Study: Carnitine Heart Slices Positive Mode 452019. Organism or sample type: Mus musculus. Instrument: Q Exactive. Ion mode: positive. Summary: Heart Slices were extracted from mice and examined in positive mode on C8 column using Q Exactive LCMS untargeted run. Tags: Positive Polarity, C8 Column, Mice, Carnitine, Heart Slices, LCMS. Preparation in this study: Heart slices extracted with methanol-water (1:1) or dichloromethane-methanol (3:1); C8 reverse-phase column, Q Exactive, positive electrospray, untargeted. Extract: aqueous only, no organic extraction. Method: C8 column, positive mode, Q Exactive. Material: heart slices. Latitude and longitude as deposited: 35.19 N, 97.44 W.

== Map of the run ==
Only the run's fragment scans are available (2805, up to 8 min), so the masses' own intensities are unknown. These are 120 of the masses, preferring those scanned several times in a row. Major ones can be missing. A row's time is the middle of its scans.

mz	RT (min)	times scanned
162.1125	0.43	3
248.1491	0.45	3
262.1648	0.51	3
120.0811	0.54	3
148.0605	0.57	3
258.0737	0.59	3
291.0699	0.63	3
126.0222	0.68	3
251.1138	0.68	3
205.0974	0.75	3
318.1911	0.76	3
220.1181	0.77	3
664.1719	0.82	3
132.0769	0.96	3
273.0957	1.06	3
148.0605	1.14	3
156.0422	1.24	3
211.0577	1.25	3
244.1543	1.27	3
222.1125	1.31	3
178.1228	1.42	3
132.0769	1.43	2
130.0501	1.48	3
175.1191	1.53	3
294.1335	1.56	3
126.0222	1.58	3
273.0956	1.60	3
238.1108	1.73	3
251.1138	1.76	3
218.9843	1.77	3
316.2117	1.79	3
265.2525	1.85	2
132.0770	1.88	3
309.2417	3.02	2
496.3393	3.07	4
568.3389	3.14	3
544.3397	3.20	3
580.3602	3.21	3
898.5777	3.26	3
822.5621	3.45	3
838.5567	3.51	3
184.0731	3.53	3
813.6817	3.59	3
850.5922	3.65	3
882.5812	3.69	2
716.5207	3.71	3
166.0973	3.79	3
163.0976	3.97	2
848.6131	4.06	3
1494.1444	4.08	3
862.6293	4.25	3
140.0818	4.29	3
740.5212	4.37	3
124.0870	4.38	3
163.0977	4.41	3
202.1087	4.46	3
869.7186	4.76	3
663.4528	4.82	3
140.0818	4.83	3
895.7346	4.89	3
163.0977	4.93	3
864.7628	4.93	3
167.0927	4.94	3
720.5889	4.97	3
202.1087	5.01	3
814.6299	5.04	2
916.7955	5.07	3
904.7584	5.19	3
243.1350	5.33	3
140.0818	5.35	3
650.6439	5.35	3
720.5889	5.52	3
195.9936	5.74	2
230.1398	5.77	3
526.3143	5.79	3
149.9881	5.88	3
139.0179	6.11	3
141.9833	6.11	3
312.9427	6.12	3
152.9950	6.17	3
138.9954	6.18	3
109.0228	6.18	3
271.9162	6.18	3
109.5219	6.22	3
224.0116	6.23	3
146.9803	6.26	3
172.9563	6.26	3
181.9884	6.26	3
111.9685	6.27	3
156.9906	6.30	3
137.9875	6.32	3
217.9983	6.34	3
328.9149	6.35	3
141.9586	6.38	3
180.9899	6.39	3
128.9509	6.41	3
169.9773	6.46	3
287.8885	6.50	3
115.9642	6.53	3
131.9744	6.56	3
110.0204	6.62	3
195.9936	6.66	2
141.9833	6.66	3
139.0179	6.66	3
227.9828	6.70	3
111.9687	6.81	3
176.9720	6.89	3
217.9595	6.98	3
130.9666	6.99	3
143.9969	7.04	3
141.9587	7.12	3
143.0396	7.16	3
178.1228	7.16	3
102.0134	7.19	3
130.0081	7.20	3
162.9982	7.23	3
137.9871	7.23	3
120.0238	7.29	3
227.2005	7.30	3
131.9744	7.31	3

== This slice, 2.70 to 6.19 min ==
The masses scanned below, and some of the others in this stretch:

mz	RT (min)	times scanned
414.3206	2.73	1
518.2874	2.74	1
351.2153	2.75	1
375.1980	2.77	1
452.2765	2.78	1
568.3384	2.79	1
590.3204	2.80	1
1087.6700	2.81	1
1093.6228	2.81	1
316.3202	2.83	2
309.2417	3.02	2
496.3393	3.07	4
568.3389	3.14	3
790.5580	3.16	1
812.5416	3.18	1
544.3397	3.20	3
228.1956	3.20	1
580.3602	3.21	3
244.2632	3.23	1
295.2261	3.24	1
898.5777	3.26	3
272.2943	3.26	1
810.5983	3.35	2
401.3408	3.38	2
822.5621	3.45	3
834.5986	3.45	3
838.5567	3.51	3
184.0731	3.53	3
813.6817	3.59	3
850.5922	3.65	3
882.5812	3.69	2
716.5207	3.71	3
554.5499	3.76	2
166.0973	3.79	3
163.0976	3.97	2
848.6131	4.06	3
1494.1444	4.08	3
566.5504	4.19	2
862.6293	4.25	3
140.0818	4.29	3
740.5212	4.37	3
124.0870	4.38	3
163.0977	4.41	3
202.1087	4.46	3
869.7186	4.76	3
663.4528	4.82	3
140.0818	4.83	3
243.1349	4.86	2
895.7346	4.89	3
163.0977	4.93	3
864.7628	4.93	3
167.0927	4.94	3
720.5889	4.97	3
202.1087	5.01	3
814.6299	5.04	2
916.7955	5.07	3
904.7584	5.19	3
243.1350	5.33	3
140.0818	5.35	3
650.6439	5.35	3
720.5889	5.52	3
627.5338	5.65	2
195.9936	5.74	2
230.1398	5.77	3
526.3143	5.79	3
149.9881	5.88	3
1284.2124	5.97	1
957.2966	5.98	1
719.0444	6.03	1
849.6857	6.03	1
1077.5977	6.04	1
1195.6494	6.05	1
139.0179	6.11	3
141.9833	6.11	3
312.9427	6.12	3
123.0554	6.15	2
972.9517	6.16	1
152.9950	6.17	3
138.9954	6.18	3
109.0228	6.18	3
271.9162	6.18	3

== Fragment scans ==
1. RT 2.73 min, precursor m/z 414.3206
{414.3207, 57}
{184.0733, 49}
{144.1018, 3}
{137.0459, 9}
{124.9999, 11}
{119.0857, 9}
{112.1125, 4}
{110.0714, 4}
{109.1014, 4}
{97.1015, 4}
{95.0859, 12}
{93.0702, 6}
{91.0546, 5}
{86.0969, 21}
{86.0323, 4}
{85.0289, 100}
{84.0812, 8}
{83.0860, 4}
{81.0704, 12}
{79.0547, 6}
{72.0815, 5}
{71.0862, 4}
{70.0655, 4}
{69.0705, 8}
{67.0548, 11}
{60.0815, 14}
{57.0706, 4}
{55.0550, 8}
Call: Lipid: CAR 16:1;O (C23H43NO5, [M+H]+). Only the carbons, unsaturation and extra oxygens of the chain are known.
Peak assignments:
  414.3207: precursor
  119.0857: C9H11+
  109.1014: C8H13+
  95.0859: C7H11+
  93.0702: C7H9+
  91.0546: C7H7+
  86.0969: C5H12N+
  85.0289: C4H5O2+
  84.0812: C5H10N+
  81.0704: C6H9+
  79.0547: C6H7+
  72.0815: C4H10N+
  69.0705: C5H9+
  67.0548: C5H7+
  60.0815: C3H10N+
  57.0706: C4H9+
  55.0550: C4H7+

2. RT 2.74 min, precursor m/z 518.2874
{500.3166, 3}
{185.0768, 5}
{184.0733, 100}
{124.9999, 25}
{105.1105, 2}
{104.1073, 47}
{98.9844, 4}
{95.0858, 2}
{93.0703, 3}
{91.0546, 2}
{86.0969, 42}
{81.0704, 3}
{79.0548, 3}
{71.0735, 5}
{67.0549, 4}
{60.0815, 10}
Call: Ion formula probably C23H46NNaO8P+. This ion alone may not settle the call.
Peak assignments:
  104.1073: C5H14NO+
  86.0969: C5H12N+
  60.0815: C3H10N+

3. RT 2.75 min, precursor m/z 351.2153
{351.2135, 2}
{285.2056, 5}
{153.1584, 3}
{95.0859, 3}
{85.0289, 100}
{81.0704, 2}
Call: Ion formula probably C20H31O5+. This spectrum alone may not be enough to confirm it.
Peak assignments:
  351.2135: precursor
  285.2056: C16H29O4+ (loss of C4H2O)
  85.0289: C4H5O2+
Possible structures for C20H30O5 [M+H]+ (probability):
  CC=CC=CC(=O)OC1(C)C(=O)OC(C(C)CC(C)=CC)C(C)C1O (0.06)
  Streptenol H, CC=CC=CC(=O)CC(O)CCOC(CCO)CC(=O)C=CC=CC (0.03)
  CC=CC=CC(=O)OC1C(C)C(C(C)CC(C)=CC)OC(=O)C1(C)O (0.03)
  not listed (0.88)

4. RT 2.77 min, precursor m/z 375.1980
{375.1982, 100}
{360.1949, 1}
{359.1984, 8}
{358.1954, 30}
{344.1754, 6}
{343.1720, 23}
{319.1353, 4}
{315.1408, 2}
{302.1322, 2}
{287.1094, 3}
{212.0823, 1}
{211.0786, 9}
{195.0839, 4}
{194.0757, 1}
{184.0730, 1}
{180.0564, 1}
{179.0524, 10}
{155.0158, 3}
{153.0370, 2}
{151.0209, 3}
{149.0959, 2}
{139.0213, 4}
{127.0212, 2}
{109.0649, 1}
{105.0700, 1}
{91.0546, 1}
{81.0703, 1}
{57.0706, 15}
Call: Probably not a sample metabolite as such: iron adduct ion, FeC18H38NOCl+.

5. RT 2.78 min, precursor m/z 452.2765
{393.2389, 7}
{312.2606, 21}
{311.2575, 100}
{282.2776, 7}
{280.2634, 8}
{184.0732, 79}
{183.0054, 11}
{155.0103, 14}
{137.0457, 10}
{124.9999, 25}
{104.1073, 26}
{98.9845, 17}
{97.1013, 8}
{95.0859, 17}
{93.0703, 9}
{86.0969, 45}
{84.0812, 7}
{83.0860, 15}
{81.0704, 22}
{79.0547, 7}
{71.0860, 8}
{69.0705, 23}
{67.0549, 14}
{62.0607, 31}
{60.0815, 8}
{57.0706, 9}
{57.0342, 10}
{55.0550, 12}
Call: Elutes with scan 1, and the two masses fit one molecule, C23H43NO5, as [M+H]+ there and [M+K]+ here. Without that clue: Composition C21H43NO7P+; not identified further. Likely class: Glycerophospholipids.
Peak assignments:
  280.2634: C18H34NO+
  184.0732: C5H15NO4P+
  183.0054: C4H8O6P+
  155.0103: C3H8O5P+
  124.9999: C2H6O4P+
  104.1073: C5H14NO+
  98.9845: H4O4P+
  97.1013: C7H13+
  95.0859: C7H11+
  93.0703: C7H9+
  86.0969: C5H12N+
  84.0812: C5H10N+
  83.0860: C6H11+
  81.0704: C6H9+
  79.0547: C6H7+
  71.0860: C5H11+
  69.0705: C5H9+
  67.0549: C5H7+
  62.0607: C2H8NO+
  60.0815: C3H10N+
  57.0706: C4H9+
  57.0342: C3H5O+
  55.0550: C4H7+

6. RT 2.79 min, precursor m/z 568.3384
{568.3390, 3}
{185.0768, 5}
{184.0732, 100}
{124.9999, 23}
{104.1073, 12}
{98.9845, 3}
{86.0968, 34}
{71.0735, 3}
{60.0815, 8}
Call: Level 3: LPC 22:6 | C30H50NO7P | [M+H]+.
Peak assignments:
  568.3390: precursor
  184.0732: C5H15NO4P+
  124.9999: C2H6O4P+
  104.1073: C5H14NO+
  86.0968: C5H12N+
  60.0815: C3H10N+

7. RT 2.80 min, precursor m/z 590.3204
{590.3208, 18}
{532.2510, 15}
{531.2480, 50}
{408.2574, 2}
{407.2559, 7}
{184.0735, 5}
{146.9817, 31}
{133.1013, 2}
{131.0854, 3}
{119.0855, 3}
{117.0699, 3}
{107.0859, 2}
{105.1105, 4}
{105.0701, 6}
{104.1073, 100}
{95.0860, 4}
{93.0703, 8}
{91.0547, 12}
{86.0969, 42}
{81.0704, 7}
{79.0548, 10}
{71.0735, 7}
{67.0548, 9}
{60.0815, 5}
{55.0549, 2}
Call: Appears at about the same time as scan 6, and the two masses fit one molecule, C30H50NO7P, as [M+H]+ there and [M+Na]+ here. Tentatively the lipid LPC 22:6 (C30H50NO7P, [M+Na]+).
Peak assignments:
  590.3208: precursor
  531.2480: C27H41NaO7P+ (loss of C3H9N)
  146.9817: C2H5NaO4P+
  105.0701: C8H9+
  104.1073: C5H14NO+
  95.0860: C7H11+
  93.0703: C7H9+
  91.0547: C7H7+
  86.0969: C5H12N+
  81.0704: C6H9+
  79.0548: C6H7+
  67.0548: C5H7+
  60.0815: C3H10N+

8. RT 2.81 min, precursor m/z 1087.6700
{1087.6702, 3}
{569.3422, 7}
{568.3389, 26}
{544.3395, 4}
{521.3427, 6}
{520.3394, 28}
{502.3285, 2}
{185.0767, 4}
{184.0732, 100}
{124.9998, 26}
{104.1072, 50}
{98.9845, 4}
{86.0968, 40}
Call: Ion formula probably C56H101N2O14P2+.
Peak assignments:
  1087.6702: precursor
  184.0732: C5H15NO4P+
  124.9998: C2H6O4P+
  104.1072: C5H14NO+
  86.0968: C5H12N+

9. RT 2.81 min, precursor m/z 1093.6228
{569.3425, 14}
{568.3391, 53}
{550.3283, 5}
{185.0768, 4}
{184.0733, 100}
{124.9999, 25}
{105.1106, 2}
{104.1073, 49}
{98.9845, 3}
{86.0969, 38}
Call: Small ions: 104.1073 C5H14NO+, 86.0969 C5H12N+. No confident formula. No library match.

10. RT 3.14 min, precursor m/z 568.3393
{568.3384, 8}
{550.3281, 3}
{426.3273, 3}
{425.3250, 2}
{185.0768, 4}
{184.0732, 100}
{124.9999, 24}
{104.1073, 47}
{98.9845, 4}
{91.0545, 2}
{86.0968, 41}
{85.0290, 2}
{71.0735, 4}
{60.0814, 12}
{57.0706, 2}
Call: lysophosphatidylcholine; LPC 22:6; C30H50NO7P; [M+H]+.
Peak assignments:
  568.3384: precursor
  184.0732: C5H15NO4P+
  124.9999: C2H6O4P+
  104.1073: C5H14NO+
  86.0968: C5H12N+
  60.0814: C3H10N+

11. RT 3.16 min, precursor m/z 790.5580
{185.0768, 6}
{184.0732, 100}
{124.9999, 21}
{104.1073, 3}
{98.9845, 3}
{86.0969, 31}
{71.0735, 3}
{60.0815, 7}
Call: Tentatively the lipid PC 34:2;O2 (C42H80NO10P, [M+H]+).
Peak assignments:
  184.0732: C5H15NO4P+
  124.9999: C2H6O4P+
  86.0969: C5H12N+
  60.0815: C3H10N+

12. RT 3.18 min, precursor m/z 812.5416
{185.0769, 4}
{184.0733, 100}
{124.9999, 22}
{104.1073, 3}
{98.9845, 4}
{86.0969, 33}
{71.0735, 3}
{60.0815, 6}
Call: Elutes with scan 11, and the two masses fit one molecule, C42H80NO10P, as [M+H]+ there and [M+Na]+ here. Without that clue: Composition C44H79NO10P+; not identified further.
Peak assignments:
  184.0733: C5H15NO4P+
  124.9999: C2H6O4P+
  86.0969: C5H12N+
  60.0815: C3H10N+

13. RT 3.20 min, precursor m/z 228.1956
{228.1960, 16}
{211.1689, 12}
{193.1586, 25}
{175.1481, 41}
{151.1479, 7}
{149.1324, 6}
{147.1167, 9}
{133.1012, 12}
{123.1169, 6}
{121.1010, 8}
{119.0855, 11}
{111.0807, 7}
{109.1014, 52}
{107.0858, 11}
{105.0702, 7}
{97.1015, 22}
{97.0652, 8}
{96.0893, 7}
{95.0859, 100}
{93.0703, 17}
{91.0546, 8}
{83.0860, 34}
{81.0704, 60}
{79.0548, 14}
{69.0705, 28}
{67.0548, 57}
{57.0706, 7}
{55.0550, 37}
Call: Composition C13H26NO2+; not identified further.
Peak assignments:
  228.1960: precursor
  211.1689: C13H23O2+ (loss of NH3)
  193.1586: C13H21O+ (loss of H2O + NH3)
  175.1481: C13H19+ (loss of 2 H2O + NH3)
  151.1479: C11H19+ (loss of C2H7NO2)
  149.1324: C11H17+
  147.1167: C11H15+
  133.1012: C10H13+
  123.1169: C9H15+
  121.1010: C9H13+
  119.0855: C9H11+
  111.0807: C7H11O+
  109.1014: C8H13+
  107.0858: C8H11+
  105.0702: C8H9+
  97.1015: C7H13+
  97.0652: C6H9O+
  95.0859: C7H11+
  93.0703: C7H9+
  91.0546: C7H7+
  83.0860: C6H11+
  81.0704: C6H9+
  79.0548: C6H7+
  69.0705: C5H9+
  67.0548: C5H7+
  57.0706: C4H9+
  55.0550: C4H7+

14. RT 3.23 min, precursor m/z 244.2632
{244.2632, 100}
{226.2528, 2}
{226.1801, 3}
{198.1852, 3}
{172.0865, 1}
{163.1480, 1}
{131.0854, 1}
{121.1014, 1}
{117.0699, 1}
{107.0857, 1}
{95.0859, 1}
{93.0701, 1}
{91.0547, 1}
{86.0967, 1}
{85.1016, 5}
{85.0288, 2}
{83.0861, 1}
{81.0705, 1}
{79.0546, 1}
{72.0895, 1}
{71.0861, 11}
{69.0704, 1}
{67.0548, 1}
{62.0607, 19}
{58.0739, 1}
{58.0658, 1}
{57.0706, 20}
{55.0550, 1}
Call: Likely formula C15H33NO ([M+H]+, ion C15H34NO+).
Peak assignments:
  244.2632: precursor
  226.2528: C15H32N+ (loss of H2O)
  95.0859: C7H11+
  85.1016: C6H13+
  83.0861: C6H11+
  81.0705: C6H9+
  71.0861: C5H11+
  69.0704: C5H9+
  67.0548: C5H7+
  62.0607: C2H8NO+
  58.0658: C3H8N+
  57.0706: C4H9+
  55.0550: C4H7+
Possible structures for C15H33NO [M+H]+ (probability):
  2-(tridecan-2-ylamino)ethanol, CCCCCCCCCCCC(C)NCCO (0.15)
  not listed (0.85)

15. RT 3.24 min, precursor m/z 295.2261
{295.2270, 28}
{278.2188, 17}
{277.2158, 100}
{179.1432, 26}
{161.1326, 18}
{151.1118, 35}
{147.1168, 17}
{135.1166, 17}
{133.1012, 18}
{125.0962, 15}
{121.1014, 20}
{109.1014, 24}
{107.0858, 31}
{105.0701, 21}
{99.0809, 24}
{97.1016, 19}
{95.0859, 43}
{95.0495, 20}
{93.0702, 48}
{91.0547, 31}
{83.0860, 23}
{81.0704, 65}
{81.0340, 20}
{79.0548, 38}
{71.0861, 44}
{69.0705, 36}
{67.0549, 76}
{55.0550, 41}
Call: Composition C18H31O3+; not identified further.
Peak assignments:
  295.2270: precursor
  277.2158: C18H29O2+ (loss of H2O)
  179.1432: C12H19O+
  161.1326: C12H17+
  151.1118: C10H15O+
  147.1168: C11H15+
  135.1166: C10H15+
  133.1012: C10H13+
  125.0962: C8H13O+
  121.1014: C9H13+
  109.1014: C8H13+
  107.0858: C8H11+
  105.0701: C8H9+
  99.0809: C6H11O+
  97.1016: C7H13+
  95.0859: C7H11+
  95.0495: C6H7O+
  93.0702: C7H9+
  91.0547: C7H7+
  83.0860: C6H11+
  81.0704: C6H9+
  81.0340: C5H5O+
  79.0548: C6H7+
  71.0861: C5H11+
  69.0705: C5H9+
  67.0549: C5H7+
  55.0550: C4H7+

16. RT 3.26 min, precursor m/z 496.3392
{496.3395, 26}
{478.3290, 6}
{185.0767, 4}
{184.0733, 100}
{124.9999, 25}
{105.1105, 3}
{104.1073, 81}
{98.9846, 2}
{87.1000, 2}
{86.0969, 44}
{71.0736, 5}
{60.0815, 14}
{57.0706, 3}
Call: LPC 16:0, C24H50NO7P, [M+H]+; lysophosphatidylcholine by its class-specific fragments.
Peak assignments:
  496.3395: precursor
  478.3290: C24H49NO6P+ (loss of H2O)
  184.0733: C5H15NO4P+
  124.9999: C2H6O4P+
  104.1073: C5H14NO+
  86.0969: C5H12N+
  60.0815: C3H10N+

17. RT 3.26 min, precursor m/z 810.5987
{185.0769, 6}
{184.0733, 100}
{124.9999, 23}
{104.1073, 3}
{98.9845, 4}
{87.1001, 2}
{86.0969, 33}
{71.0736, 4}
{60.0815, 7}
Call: phosphatidylcholine; PC 38:4; C46H84NO8P; [M+H]+.
Peak assignments:
  184.0733: C5H15NO4P+
  124.9999: C2H6O4P+
  86.0969: C5H12N+
  60.0815: C3H10N+

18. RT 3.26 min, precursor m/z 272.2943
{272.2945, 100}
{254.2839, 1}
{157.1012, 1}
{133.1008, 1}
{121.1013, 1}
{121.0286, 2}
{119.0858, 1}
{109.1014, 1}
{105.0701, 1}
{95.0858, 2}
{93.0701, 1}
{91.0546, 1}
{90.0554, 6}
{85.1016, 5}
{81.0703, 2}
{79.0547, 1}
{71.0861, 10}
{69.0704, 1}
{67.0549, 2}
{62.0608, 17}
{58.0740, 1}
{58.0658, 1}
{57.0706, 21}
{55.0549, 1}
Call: Ion formula probably C17H38NO+.
Peak assignments:
  272.2945: precursor
  254.2839: C17H36N+ (loss of H2O)
  109.1014: C8H13+
  95.0858: C7H11+
  85.1016: C6H13+
  81.0703: C6H9+
  71.0861: C5H11+
  69.0704: C5H9+
  67.0549: C5H7+
  62.0608: C2H8NO+
  58.0658: C3H8N+
  57.0706: C4H9+
  55.0549: C4H7+
Possible structures for C17H37NO [M+H]+ (probability):
  CCCCCCCCCCCCCC(C)NCCO (in silico) (0.11)
  not listed (0.89)

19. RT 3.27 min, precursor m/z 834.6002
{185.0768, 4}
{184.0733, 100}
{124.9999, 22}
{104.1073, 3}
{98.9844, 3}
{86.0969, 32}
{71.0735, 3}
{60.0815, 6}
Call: phosphatidylcholine; PC 40:6; C48H84NO8P; [M+H]+.
Peak assignments:
  184.0733: C5H15NO4P+
  124.9999: C2H6O4P+
  86.0969: C5H12N+
  60.0815: C3H10N+

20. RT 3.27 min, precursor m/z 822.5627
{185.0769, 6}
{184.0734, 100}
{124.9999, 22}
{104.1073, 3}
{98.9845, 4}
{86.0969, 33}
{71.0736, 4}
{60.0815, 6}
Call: Likely formula C46H80NO9P ([M+H]+, ion C46H81NO9P+).
Peak assignments:
  184.0734: C5H15NO4P+
  124.9999: C2H6O4P+
  86.0969: C5H12N+
  60.0815: C3H10N+

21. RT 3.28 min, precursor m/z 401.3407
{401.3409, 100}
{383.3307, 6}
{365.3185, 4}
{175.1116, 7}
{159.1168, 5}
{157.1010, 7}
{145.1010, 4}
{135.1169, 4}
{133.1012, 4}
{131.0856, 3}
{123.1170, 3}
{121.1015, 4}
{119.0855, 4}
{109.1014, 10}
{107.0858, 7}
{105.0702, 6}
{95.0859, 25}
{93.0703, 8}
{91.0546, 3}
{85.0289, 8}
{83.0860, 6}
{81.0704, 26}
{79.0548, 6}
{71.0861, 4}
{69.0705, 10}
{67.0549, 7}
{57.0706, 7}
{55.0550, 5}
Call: Likely formula C27H44O2 ([M+H]+, ion C27H45O2+). Likely class: Steroids and steroid derivatives.
Peak assignments:
  401.3409: precursor
  383.3307: C27H43O+ (loss of H2O)
  175.1116: C12H15O+
  159.1168: C12H15+
  157.1010: C12H13+
  145.1010: C11H13+
  135.1169: C10H15+
  133.1012: C10H13+
  131.0856: C10H11+
  123.1170: C9H15+
  121.1015: C9H13+
  119.0855: C9H11+
  109.1014: C8H13+
  107.0858: C8H11+
  105.0702: C8H9+
  95.0859: C7H11+
  93.0703: C7H9+
  91.0546: C7H7+
  85.0289: C4H5O2+
  83.0860: C6H11+
  81.0704: C6H9+
  79.0548: C6H7+
  71.0861: C5H11+
  69.0705: C5H9+
  67.0549: C5H7+
  57.0706: C4H9+
  55.0550: C4H7+

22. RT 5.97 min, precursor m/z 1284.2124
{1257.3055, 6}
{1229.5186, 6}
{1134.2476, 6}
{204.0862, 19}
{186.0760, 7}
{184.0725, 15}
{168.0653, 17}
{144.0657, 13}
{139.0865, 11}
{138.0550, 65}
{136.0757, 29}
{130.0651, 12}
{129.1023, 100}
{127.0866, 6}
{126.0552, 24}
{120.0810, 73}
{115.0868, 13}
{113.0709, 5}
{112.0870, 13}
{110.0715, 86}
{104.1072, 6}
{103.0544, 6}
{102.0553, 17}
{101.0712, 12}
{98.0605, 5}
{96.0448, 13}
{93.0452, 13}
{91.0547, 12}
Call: Small ions: 144.0657 C6H10NO3+, 130.0651 C9H8N+, 126.0552 C6H8NO2+, 120.0810 C8H10N+, 115.0868 C5H11N2O+, 113.0709 C5H9N2O+, 112.0870 C5H10N3+, 110.0715 C5H8N3+, 104.1072 C5H14NO+, 103.0544 C8H7+, 102.0553 C4H8NO2+, 101.0712 C4H9N2O+, 98.0605 C5H8NO+, 96.0448 C5H6NO+, 93.0452 C5H5N2+, 91.0547 C7H7+. No confident formula. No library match.

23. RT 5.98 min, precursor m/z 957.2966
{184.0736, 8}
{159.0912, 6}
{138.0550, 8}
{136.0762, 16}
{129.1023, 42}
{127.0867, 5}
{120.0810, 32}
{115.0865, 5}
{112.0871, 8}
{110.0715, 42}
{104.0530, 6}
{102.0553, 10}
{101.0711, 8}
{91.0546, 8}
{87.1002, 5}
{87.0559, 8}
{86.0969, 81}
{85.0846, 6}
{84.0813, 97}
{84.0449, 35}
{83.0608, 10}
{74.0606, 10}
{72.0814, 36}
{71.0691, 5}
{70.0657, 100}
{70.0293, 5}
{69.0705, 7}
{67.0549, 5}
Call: Small ions: 136.0762 C8H10NO+, 120.0810 C8H10N+, 112.0871 C5H10N3+, 110.0715 C5H8N3+, 102.0553 C4H8NO2+, 101.0711 C4H9N2O+, 91.0546 C7H7+, 87.0559 C3H7N2O+, 86.0969 C5H12N+, 84.0813 C5H10N+, 84.0449 C4H6NO+, 83.0608 C4H7N2+, 74.0606 C3H8NO+, 72.0814 C4H10N+, 70.0657 C4H8N+, 69.0705 C5H9+, 67.0549 C5H7+. No confident formula. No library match.

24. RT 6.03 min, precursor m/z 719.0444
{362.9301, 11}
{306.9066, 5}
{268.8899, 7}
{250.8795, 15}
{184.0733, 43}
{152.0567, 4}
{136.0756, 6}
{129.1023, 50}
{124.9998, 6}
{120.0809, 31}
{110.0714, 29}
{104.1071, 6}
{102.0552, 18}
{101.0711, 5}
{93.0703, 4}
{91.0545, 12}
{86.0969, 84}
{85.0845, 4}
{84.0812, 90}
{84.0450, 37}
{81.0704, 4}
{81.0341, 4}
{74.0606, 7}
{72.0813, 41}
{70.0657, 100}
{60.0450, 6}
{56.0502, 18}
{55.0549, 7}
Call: Small ions: 120.0809 C8H10N+, 110.0714 C5H8N3+, 104.1071 C5H14NO+, 102.0552 C4H8NO2+, 91.0545 C7H7+, 86.0969 C5H12N+, 84.0812 C5H10N+, 84.0450 C4H6NO+, 74.0606 C3H8NO+, 72.0813 C4H10N+, 70.0657 C4H8N+, 60.0450 C2H6NO+, 56.0502 C3H6N+, 55.0549 C4H7+. No confident formula. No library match.

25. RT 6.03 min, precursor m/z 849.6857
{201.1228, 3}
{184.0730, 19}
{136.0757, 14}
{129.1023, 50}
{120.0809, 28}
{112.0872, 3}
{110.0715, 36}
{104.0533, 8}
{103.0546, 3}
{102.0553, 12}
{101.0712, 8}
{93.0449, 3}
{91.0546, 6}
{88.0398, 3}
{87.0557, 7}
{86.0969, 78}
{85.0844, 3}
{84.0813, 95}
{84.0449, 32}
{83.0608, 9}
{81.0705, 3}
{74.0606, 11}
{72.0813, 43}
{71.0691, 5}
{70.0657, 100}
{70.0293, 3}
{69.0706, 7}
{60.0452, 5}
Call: Small ions: 120.0809 C8H10N+, 110.0715 C5H8N3+, 102.0553 C4H8NO2+, 101.0712 C4H9N2O+, 91.0546 C7H7+, 87.0557 C3H7N2O+, 86.0969 C5H12N+, 84.0813 C5H10N+, 84.0449 C4H6NO+, 83.0608 C4H7N2+, 74.0606 C3H8NO+, 72.0813 C4H10N+, 70.0657 C4H8N+, 69.0706 C5H9+, 60.0452 C2H6NO+. No confident formula. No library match.

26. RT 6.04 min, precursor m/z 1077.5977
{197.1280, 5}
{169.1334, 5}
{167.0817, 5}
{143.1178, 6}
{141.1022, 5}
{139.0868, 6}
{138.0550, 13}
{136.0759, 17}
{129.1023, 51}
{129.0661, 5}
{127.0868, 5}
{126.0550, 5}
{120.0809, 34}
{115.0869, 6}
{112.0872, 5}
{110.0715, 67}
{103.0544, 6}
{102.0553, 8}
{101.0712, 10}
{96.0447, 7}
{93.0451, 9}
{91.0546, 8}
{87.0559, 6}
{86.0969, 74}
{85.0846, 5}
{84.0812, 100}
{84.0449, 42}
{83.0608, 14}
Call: Small ions: 120.0809 C8H10N+, 115.0869 C5H11N2O+, 110.0715 C5H8N3+, 103.0544 C8H7+, 102.0553 C4H8NO2+, 101.0712 C4H9N2O+, 96.0447 C5H6NO+, 93.0451 C5H5N2+, 91.0546 C7H7+, 87.0559 C3H7N2O+, 86.0969 C5H12N+, 84.0812 C5H10N+, 84.0449 C4H6NO+, 83.0608 C4H7N2+. No confident formula. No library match.

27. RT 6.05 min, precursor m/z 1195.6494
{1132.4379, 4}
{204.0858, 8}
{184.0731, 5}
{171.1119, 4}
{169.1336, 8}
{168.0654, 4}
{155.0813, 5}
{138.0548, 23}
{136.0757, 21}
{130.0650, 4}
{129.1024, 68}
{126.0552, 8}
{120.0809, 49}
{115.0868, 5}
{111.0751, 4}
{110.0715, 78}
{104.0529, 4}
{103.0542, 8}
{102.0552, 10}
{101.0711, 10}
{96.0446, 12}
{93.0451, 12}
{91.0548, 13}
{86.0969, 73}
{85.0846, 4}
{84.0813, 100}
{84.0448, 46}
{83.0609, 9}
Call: Small ions: 126.0552 C6H8NO2+, 120.0809 C8H10N+, 110.0715 C5H8N3+, 103.0542 C8H7+, 102.0552 C4H8NO2+, 101.0711 C4H9N2O+, 96.0446 C5H6NO+, 93.0451 C5H5N2+, 91.0548 C7H7+, 86.0969 C5H12N+, 84.0813 C5H10N+, 84.0448 C4H6NO+, 83.0609 C4H7N2+. No confident formula. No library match.

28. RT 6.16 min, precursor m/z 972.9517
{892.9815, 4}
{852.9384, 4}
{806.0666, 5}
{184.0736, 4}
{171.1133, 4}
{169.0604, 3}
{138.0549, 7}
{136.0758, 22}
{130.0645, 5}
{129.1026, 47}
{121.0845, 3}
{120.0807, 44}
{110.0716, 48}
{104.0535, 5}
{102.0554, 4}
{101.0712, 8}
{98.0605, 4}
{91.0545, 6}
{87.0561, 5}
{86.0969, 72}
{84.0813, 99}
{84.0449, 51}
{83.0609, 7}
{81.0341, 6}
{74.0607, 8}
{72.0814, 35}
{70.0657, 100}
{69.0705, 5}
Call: Small ions: 129.1026 C6H13N2O+, 120.0807 C8H10N+, 110.0716 C5H8N3+, 101.0712 C4H9N2O+, 91.0545 C7H7+, 87.0561 C3H7N2O+, 86.0969 C5H12N+, 84.0813 C5H10N+, 84.0449 C4H6NO+, 83.0609 C4H7N2+, 81.0341 C5H5O+, 74.0607 C3H8NO+, 72.0814 C4H10N+, 70.0657 C4H8N+, 69.0705 C5H9+. No confident formula. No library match.

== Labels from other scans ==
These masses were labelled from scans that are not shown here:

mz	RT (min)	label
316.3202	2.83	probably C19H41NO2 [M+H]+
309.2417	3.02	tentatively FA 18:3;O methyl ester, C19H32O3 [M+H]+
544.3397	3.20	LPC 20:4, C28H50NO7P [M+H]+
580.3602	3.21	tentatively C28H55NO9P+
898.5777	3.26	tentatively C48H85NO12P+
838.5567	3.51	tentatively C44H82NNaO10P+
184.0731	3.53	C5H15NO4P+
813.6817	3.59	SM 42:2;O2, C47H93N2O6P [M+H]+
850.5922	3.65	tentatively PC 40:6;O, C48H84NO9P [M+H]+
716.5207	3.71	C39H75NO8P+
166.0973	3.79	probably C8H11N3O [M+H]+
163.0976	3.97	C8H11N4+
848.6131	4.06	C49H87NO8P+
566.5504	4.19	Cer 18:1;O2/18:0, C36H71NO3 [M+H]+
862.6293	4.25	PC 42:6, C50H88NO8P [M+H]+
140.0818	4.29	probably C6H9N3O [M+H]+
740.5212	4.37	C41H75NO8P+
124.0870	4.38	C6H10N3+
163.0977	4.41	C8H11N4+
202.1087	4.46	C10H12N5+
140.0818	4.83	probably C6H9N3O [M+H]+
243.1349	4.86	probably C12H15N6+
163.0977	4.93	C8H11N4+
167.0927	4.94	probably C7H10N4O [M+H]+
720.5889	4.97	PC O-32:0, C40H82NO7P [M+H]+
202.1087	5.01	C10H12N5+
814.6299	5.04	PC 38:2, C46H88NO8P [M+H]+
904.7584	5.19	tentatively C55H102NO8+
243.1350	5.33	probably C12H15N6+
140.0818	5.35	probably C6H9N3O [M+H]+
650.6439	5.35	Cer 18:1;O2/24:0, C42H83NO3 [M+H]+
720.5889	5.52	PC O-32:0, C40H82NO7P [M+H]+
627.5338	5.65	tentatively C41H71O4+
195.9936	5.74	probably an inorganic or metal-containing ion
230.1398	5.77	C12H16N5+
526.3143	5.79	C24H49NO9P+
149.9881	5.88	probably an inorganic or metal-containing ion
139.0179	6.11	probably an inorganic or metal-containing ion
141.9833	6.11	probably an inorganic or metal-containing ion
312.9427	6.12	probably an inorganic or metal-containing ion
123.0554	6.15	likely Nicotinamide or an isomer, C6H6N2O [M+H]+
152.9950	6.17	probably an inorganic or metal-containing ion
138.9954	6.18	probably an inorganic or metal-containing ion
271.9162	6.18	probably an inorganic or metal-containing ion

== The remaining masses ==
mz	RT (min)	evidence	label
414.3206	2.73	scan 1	CAR 16:1;O, C23H43NO5 [M+H]+
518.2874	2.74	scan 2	tentatively C23H46NNaO8P+
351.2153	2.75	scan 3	tentatively C20H31O5+
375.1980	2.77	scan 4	probably an iron adduct ion
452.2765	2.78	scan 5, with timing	C21H43NO7P+, though it may just be [M+K]+ of the molecule that gives 414.3206 (CAR 16:1;O)
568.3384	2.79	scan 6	LPC 22:6, C30H50NO7P [M+H]+
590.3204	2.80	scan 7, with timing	probably [M+Na]+ of the molecule that gives 568.3384 (LPC 22:6)
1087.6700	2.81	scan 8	tentatively C56H101N2O14P2+
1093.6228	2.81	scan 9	no label
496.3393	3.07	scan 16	LPC 16:0, C24H50NO7P [M+H]+
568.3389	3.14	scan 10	LPC 22:6, C30H50NO7P [M+H]+
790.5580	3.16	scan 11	tentatively PC 34:2;O2, C42H80NO10P [M+H]+
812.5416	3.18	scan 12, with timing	C44H79NO10P+, though it may just be [M+Na]+ of the molecule that gives 790.5580 (tentatively PC 34:2;O2)
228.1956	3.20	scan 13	C13H26NO2+
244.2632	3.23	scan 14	probably C15H33NO [M+H]+
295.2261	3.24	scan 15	C18H31O3+
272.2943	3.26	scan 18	tentatively C17H38NO+
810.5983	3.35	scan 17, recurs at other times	PC 38:4, C46H84NO8P [M+H]+ (perhaps background, or a peak's tail)
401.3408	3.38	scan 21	probably C27H44O2 [M+H]+
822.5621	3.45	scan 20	probably C46H80NO9P [M+H]+
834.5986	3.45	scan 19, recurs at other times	PC 40:6, C48H84NO8P [M+H]+ (perhaps background, or a peak's tail)
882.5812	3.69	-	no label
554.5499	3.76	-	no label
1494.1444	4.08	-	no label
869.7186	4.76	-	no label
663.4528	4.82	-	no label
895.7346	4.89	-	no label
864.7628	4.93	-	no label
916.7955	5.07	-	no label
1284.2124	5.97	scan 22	no label
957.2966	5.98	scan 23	no label
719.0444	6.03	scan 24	no label
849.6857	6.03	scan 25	no label
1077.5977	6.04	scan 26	no label
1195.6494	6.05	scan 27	no label
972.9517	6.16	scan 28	no label
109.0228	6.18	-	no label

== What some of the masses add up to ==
- At 2.79 min, 2 masses probably come from one molecule, LPC 22:6 (C30H50NO7P): 568.3384 [M+H]+ and 590.3204 [M+Na]+.